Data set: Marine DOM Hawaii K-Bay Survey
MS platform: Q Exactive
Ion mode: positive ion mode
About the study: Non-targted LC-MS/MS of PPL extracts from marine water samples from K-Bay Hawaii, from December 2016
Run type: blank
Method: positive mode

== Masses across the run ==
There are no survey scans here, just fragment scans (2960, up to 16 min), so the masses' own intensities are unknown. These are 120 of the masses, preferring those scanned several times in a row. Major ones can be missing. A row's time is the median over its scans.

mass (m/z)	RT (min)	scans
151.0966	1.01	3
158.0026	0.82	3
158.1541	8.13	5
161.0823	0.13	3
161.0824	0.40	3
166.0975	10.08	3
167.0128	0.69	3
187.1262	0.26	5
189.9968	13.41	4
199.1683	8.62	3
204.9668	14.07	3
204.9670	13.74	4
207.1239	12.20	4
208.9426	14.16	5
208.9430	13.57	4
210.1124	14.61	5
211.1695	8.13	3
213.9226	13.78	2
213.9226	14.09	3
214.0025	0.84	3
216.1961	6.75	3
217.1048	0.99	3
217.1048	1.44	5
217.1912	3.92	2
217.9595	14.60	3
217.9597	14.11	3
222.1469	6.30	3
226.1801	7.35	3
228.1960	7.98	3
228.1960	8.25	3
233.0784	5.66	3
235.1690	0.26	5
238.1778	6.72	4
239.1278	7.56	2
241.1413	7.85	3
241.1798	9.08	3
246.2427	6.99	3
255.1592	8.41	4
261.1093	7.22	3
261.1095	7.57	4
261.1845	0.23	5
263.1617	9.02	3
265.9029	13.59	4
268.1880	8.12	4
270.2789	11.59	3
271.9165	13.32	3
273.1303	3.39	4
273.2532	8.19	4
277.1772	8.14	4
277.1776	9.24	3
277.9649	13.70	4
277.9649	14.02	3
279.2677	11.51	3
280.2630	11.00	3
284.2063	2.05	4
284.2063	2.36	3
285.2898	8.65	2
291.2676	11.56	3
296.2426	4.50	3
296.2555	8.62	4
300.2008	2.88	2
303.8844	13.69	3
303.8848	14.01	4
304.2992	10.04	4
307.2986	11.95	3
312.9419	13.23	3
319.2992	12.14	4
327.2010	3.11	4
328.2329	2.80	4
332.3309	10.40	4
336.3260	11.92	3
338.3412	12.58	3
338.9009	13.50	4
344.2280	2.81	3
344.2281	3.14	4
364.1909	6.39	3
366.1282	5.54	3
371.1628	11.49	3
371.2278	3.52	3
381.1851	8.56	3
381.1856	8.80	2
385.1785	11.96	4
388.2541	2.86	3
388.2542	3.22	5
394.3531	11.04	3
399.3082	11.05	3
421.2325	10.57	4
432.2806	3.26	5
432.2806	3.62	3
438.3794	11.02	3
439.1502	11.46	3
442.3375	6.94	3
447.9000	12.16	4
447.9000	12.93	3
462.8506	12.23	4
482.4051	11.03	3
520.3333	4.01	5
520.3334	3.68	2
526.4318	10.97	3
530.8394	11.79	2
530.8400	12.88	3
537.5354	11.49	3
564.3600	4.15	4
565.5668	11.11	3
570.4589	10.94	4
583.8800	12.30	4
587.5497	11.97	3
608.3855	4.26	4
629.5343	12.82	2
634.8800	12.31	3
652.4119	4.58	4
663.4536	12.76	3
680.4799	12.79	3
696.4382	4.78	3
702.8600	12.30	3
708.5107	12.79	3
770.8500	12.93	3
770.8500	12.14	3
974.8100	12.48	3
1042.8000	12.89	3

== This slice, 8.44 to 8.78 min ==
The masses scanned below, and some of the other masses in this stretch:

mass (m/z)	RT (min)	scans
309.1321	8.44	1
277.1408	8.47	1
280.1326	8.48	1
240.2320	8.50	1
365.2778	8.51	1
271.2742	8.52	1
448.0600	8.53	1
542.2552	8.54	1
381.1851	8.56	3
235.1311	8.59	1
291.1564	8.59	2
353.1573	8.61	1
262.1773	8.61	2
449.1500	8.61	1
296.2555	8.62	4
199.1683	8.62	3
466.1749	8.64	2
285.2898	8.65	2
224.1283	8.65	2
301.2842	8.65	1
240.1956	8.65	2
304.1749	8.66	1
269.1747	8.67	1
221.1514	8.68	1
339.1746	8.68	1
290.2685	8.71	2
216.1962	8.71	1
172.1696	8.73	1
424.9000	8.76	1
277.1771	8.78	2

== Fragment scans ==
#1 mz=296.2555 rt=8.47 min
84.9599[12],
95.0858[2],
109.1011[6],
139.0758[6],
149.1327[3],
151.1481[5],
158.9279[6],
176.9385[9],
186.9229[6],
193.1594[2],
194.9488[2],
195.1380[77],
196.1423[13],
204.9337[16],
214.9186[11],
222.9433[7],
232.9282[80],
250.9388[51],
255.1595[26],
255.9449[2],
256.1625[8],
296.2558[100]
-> Likely inorganic or metal-containing ion. (p = 0.80)

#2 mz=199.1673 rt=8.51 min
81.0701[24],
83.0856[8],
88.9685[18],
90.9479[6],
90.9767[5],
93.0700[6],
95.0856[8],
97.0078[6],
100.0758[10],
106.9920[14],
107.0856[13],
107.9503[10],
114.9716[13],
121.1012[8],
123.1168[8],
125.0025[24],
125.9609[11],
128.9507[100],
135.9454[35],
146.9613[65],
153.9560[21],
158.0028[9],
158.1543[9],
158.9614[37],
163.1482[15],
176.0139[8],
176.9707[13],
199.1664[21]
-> Ion formula probably C12H23O2+. Some main peaks are unassigned, so the spectrum may be mixed.

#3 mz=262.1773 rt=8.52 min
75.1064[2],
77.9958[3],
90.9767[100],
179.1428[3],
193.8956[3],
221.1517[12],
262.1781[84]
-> Composition C14H25NNaO2+; not identified further. This ion alone may not settle the call. Some main peaks are unassigned, so the spectrum may be mixed.

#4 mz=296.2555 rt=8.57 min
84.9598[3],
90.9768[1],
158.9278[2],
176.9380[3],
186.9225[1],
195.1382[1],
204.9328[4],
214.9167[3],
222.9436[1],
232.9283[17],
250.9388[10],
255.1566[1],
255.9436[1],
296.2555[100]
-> Likely inorganic or metal-containing ion. (p = 0.80)

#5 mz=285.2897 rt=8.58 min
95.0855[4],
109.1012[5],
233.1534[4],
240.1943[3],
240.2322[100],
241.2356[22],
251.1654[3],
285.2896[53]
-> Likely N-[3-(Dimethylamino)propyl]dodecanamide, CCCCCCCCCCCC(=O)NCCCN(C)C or a close isomer (C17H36N2O, [M+H]+). (p = 0.89). Class: Fatty Acyls.
Annotated peaks: 109.1012 C8H13+; 240.2322 C15H30NO+ (C2H7N lost); 285.2896 C17H37N2O+ precursor

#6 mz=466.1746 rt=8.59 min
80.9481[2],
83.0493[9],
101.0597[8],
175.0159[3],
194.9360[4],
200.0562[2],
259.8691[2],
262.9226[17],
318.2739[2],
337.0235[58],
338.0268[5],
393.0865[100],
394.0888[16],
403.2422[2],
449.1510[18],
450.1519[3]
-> Ion formula probably C19H34NO8P2+. This ion alone may not settle the call. (p = 0.65).
Annotated peaks: 83.0493 C5H7O+; 101.0597 C5H9O2+; 337.0235 C11H15O8P2+; 393.0865 C15H23O8P2+ (C4H11N lost); 449.1510 C19H31O8P2+ (NH3 lost)

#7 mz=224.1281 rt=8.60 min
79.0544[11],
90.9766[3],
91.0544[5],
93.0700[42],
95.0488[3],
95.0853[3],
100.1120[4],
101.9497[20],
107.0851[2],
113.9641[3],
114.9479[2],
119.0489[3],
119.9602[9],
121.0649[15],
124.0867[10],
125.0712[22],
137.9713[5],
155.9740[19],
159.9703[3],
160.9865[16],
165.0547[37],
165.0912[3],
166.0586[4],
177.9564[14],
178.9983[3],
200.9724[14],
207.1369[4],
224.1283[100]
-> Composition C12H18NO3+; not identified further.

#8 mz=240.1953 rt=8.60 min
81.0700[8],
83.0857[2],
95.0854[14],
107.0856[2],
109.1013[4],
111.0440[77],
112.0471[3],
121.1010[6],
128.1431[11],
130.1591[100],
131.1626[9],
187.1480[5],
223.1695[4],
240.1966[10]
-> Composition C14H26NO2+; not identified further. (p = 1.00).
Annotated peaks: 81.0700 C6H9+; 95.0854 C7H11+; 109.1013 C8H13+; 111.0440 C6H7O2+; 121.1010 C9H13+; 128.1431 C8H18N+; 130.1591 C8H20N+; 187.1480 C14H19+ (2 H2O + NH3 lost); 223.1695 C14H23O2+ (NH3 lost); 240.1966 C14H26NO2+ precursor

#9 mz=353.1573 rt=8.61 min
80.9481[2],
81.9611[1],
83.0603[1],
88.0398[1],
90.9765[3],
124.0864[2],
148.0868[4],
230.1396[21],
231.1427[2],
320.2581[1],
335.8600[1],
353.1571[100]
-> Ion formula probably C16H26NaO7+. This ion alone may not settle the call.

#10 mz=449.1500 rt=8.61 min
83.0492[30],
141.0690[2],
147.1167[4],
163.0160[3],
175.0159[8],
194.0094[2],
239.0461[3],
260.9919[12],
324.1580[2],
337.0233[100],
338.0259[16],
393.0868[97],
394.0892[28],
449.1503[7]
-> C19H31O8P2+; most likely C19H30O8P2 as [M+H]+. No structure assigned. (p = 0.70).
Annotated peaks: 83.0492 C5H7O+; 175.0159 C6H8O4P+; 260.9919 C5H11O8P2+; 337.0233 C11H15O8P2+; 393.0868 C15H23O8P2+ (C4H8 lost); 449.1503 C19H31O8P2+ precursor
Chance of each structure for C19H30O8P2 [M+H]+: CC(C)(C)c1ccc(OP2(=O)OCC3(COP(=O)(O)OC3)CO2)c(C(C)(C)C)c1: 0.51; something else: 0.49

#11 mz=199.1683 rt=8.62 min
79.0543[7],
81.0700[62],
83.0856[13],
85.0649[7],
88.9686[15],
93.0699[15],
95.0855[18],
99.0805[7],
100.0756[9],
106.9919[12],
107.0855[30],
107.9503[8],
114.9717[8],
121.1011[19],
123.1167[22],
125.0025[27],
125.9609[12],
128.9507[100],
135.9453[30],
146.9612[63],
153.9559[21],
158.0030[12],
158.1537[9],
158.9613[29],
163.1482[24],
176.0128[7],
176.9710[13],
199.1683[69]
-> Ion formula probably C12H23O2+. Some main peaks are unassigned, so the spectrum may be mixed.

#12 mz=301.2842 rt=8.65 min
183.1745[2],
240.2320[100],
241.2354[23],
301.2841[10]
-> Likely lauramidopropyl dimethylamine oxide, CCCCCCCCCCCC(=O)NCCC[N+](C)(C)[O-] or a close isomer (C17H36N2O2, [M+H]+). (p = 0.76). Class: Fatty Acyls.
Annotated peaks: 240.2320 C15H30NO+ (C2H7NO lost); 301.2841 C17H37N2O2+ precursor

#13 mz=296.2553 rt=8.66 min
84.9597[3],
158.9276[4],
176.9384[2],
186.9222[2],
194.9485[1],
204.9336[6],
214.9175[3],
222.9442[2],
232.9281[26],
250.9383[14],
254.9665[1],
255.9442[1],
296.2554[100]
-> Likely inorganic or metal-containing ion. (p = 0.80)

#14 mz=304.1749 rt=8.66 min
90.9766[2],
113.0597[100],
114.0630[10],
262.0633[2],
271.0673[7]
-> [M+NH4]+ of C14H22O6, probably C=C(C)C(=O)OCCOCCOCCOC(=O)C(=C)C. (p = 0.73). Class: Carboxylic acids and derivatives.
Annotated peaks: 113.0597 C6H9O2+
Chance of each structure for C14H22O6 [M+NH4]+: C=C(C)C(=O)OCCOCCOCCOC(=O)C(=C)C: 0.73; something else: 0.27

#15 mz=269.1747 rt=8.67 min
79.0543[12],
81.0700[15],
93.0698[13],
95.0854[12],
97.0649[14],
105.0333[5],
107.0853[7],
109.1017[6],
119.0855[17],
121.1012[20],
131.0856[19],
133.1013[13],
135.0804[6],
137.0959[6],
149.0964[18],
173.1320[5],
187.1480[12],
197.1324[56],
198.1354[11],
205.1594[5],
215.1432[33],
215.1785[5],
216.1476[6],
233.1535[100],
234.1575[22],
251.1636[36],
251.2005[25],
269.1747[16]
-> Composition C15H25O4+; not identified further. (p = 0.99).
Annotated peaks: 79.0543 C6H7+; 81.0700 C6H9+; 93.0698 C7H9+; 95.0854 C7H11+; 97.0649 C6H9O+; 105.0333 C7H5O+; 107.0853 C8H11+; 109.1017 C8H13+; 119.0855 C9H11+; 121.1012 C9H13+; 131.0856 C10H11+; 133.1013 C10H13+; 135.0804 C9H11O+; 137.0959 C9H13O+; 149.0964 C10H13O+; 173.1320 C13H17+; 187.1480 C14H19+; 197.1324 C15H17+; 205.1594 C14H21O+ (CH2O2 + H2O lost); 215.1432 C15H19O+ (3 H2O lost); 233.1535 C15H21O2+ (2 H2O lost); 251.1636 C15H23O3+ (H2O lost); 269.1747 C15H25O4+ precursor

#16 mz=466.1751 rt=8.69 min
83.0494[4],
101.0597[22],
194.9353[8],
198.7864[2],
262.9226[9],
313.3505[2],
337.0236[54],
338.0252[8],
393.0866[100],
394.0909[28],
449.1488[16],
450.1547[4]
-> Comes out with scan 10, and the two masses fit one molecule, C19H30O8P2, as [M+H]+ there and [M+NH4]+ here. So this ion is probably C19H34NO8P2+.
Annotated peaks: 101.0597 C5H9O2+; 337.0236 C11H15O8P2+; 393.0866 C15H23O8P2+ (C4H11N lost); 449.1488 C19H31O8P2+ (NH3 lost)

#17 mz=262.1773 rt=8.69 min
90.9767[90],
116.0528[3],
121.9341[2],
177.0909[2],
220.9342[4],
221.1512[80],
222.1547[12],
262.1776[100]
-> Composition C14H25NNaO2+; not identified further. This ion alone may not settle the call.

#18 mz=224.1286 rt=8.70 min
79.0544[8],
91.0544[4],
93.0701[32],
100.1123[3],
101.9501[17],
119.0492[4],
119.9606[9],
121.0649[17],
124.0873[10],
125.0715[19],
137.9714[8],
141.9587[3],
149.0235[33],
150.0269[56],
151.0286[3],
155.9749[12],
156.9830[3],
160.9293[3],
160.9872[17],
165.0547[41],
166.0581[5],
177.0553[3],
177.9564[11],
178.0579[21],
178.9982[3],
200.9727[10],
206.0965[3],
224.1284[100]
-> Ion formula probably C12H18NO3+.

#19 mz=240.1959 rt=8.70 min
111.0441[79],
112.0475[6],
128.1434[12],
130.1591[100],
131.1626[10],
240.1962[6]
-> C14H26NO2+; most likely C14H25NO2 as [M+H]+. No structure assigned. (p = 0.92).
Annotated peaks: 111.0441 C6H7O2+; 128.1434 C8H18N+; 130.1591 C8H20N+; 240.1962 C14H26NO2+ precursor
Chance of each structure for C14H25NO2 [M+H]+: [5-[(octylamino)methyl]furan-2-yl]methanol, CCCCCCCCNCc1ccc(CO)o1: 0.45; [5-[(dibutylamino)methyl]furan-2-yl]methanol, CCCCN(CCCC)Cc1ccc(CO)o1: 0.24; [5-[[bis(2-methylpropyl)amino]methyl]furan-2-yl]methanol, CC(C)CN(Cc1ccc(CO)o1)CC(C)C: 0.04; something else: 0.27

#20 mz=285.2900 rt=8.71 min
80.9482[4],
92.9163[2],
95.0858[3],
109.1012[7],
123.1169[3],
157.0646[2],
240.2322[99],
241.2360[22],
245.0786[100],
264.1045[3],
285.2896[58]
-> Composition C17H37N2O+; not identified further.

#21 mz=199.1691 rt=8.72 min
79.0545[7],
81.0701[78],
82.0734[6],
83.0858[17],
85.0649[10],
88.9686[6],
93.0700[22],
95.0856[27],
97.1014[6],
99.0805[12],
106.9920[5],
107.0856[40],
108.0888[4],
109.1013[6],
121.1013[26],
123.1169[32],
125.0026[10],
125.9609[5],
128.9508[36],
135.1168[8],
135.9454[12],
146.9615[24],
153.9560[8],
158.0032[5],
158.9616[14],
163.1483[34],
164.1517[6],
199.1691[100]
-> Composition C12H23O2+; not identified further. (p = 0.92).
Annotated peaks: 79.0545 C6H7+; 81.0701 C6H9+; 83.0858 C6H11+; 85.0649 C5H9O+; 93.0700 C7H9+; 95.0856 C7H11+; 97.1014 C7H13+; 99.0805 C6H11O+; 107.0856 C8H11+; 109.1013 C8H13+ (C4H10O2 lost); 121.1013 C9H13+; 123.1169 C9H15+ (C3H8O2 lost); 135.1168 C10H15+; 163.1483 C12H19+ (2 H2O lost); 199.1691 C12H23O2+ precursor

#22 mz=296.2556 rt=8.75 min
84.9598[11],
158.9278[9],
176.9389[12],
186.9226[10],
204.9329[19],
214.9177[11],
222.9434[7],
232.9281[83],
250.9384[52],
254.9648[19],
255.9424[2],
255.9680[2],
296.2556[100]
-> Likely inorganic or metal-containing ion. (p = 0.80)

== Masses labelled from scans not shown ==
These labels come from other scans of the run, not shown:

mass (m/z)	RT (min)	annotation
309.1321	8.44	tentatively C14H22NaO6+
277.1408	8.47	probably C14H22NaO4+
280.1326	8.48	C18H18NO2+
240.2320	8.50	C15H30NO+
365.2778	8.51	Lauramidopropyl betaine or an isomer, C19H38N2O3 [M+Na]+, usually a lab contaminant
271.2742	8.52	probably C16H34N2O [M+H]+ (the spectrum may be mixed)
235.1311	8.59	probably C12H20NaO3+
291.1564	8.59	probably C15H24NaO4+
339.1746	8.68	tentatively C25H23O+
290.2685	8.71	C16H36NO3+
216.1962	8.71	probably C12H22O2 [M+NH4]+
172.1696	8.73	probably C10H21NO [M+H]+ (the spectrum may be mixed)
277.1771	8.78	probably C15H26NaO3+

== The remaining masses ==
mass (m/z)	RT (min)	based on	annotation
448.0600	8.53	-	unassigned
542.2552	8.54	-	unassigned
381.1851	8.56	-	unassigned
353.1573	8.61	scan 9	tentatively C16H26NaO7+
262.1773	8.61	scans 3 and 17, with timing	probably [M+Na]+ of the molecule that gives 240.1956 (C14H25NO2)
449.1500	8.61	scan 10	probably C19H30O8P2 [M+H]+
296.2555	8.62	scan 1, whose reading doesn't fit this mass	unassigned
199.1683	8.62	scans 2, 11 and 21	tentatively C12H23O2+ (the spectrum may be mixed)
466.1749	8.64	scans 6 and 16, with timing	probably [M+NH4]+ of the molecule that gives 449.1500 (C19H30O8P2)
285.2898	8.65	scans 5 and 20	likely N-[3-(Dimethylamino)propyl]dodecanamide or an isomer, C17H36N2O [M+H]+, usually a lab contaminant
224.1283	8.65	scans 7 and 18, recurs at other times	probably C12H18NO3+ (perhaps background, or a peak's tail)
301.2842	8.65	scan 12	likely lauramidopropyl dimethylamine oxide or an isomer, C17H36N2O2 [M+H]+, usually a lab contaminant
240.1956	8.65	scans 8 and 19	probably C14H25NO2 [M+H]+
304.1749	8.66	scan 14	likely C=C(C)C(=O)OCCOCCOCCOC(=O)C(=C)C, C14H22O6 [M+NH4]+, usually a lab contaminant
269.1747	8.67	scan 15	C15H25O4+
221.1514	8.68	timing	probably [M+Na]+ of the molecule that gives 216.1962 (C12H22O2)
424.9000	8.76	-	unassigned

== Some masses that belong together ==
- At 8.61 min, 2 masses probably come from one molecule, C19H30O8P2: 449.1500 [M+H]+ and 466.1749 [M+NH4]+.
- At 8.65 min, 2 masses probably come from one molecule, C14H25NO2: 240.1956 [M+H]+ and 262.1773 [M+Na]+.
- At 8.71 min, 2 masses probably come from one molecule, C12H22O2: 216.1962 [M+NH4]+ and 221.1514 [M+Na]+.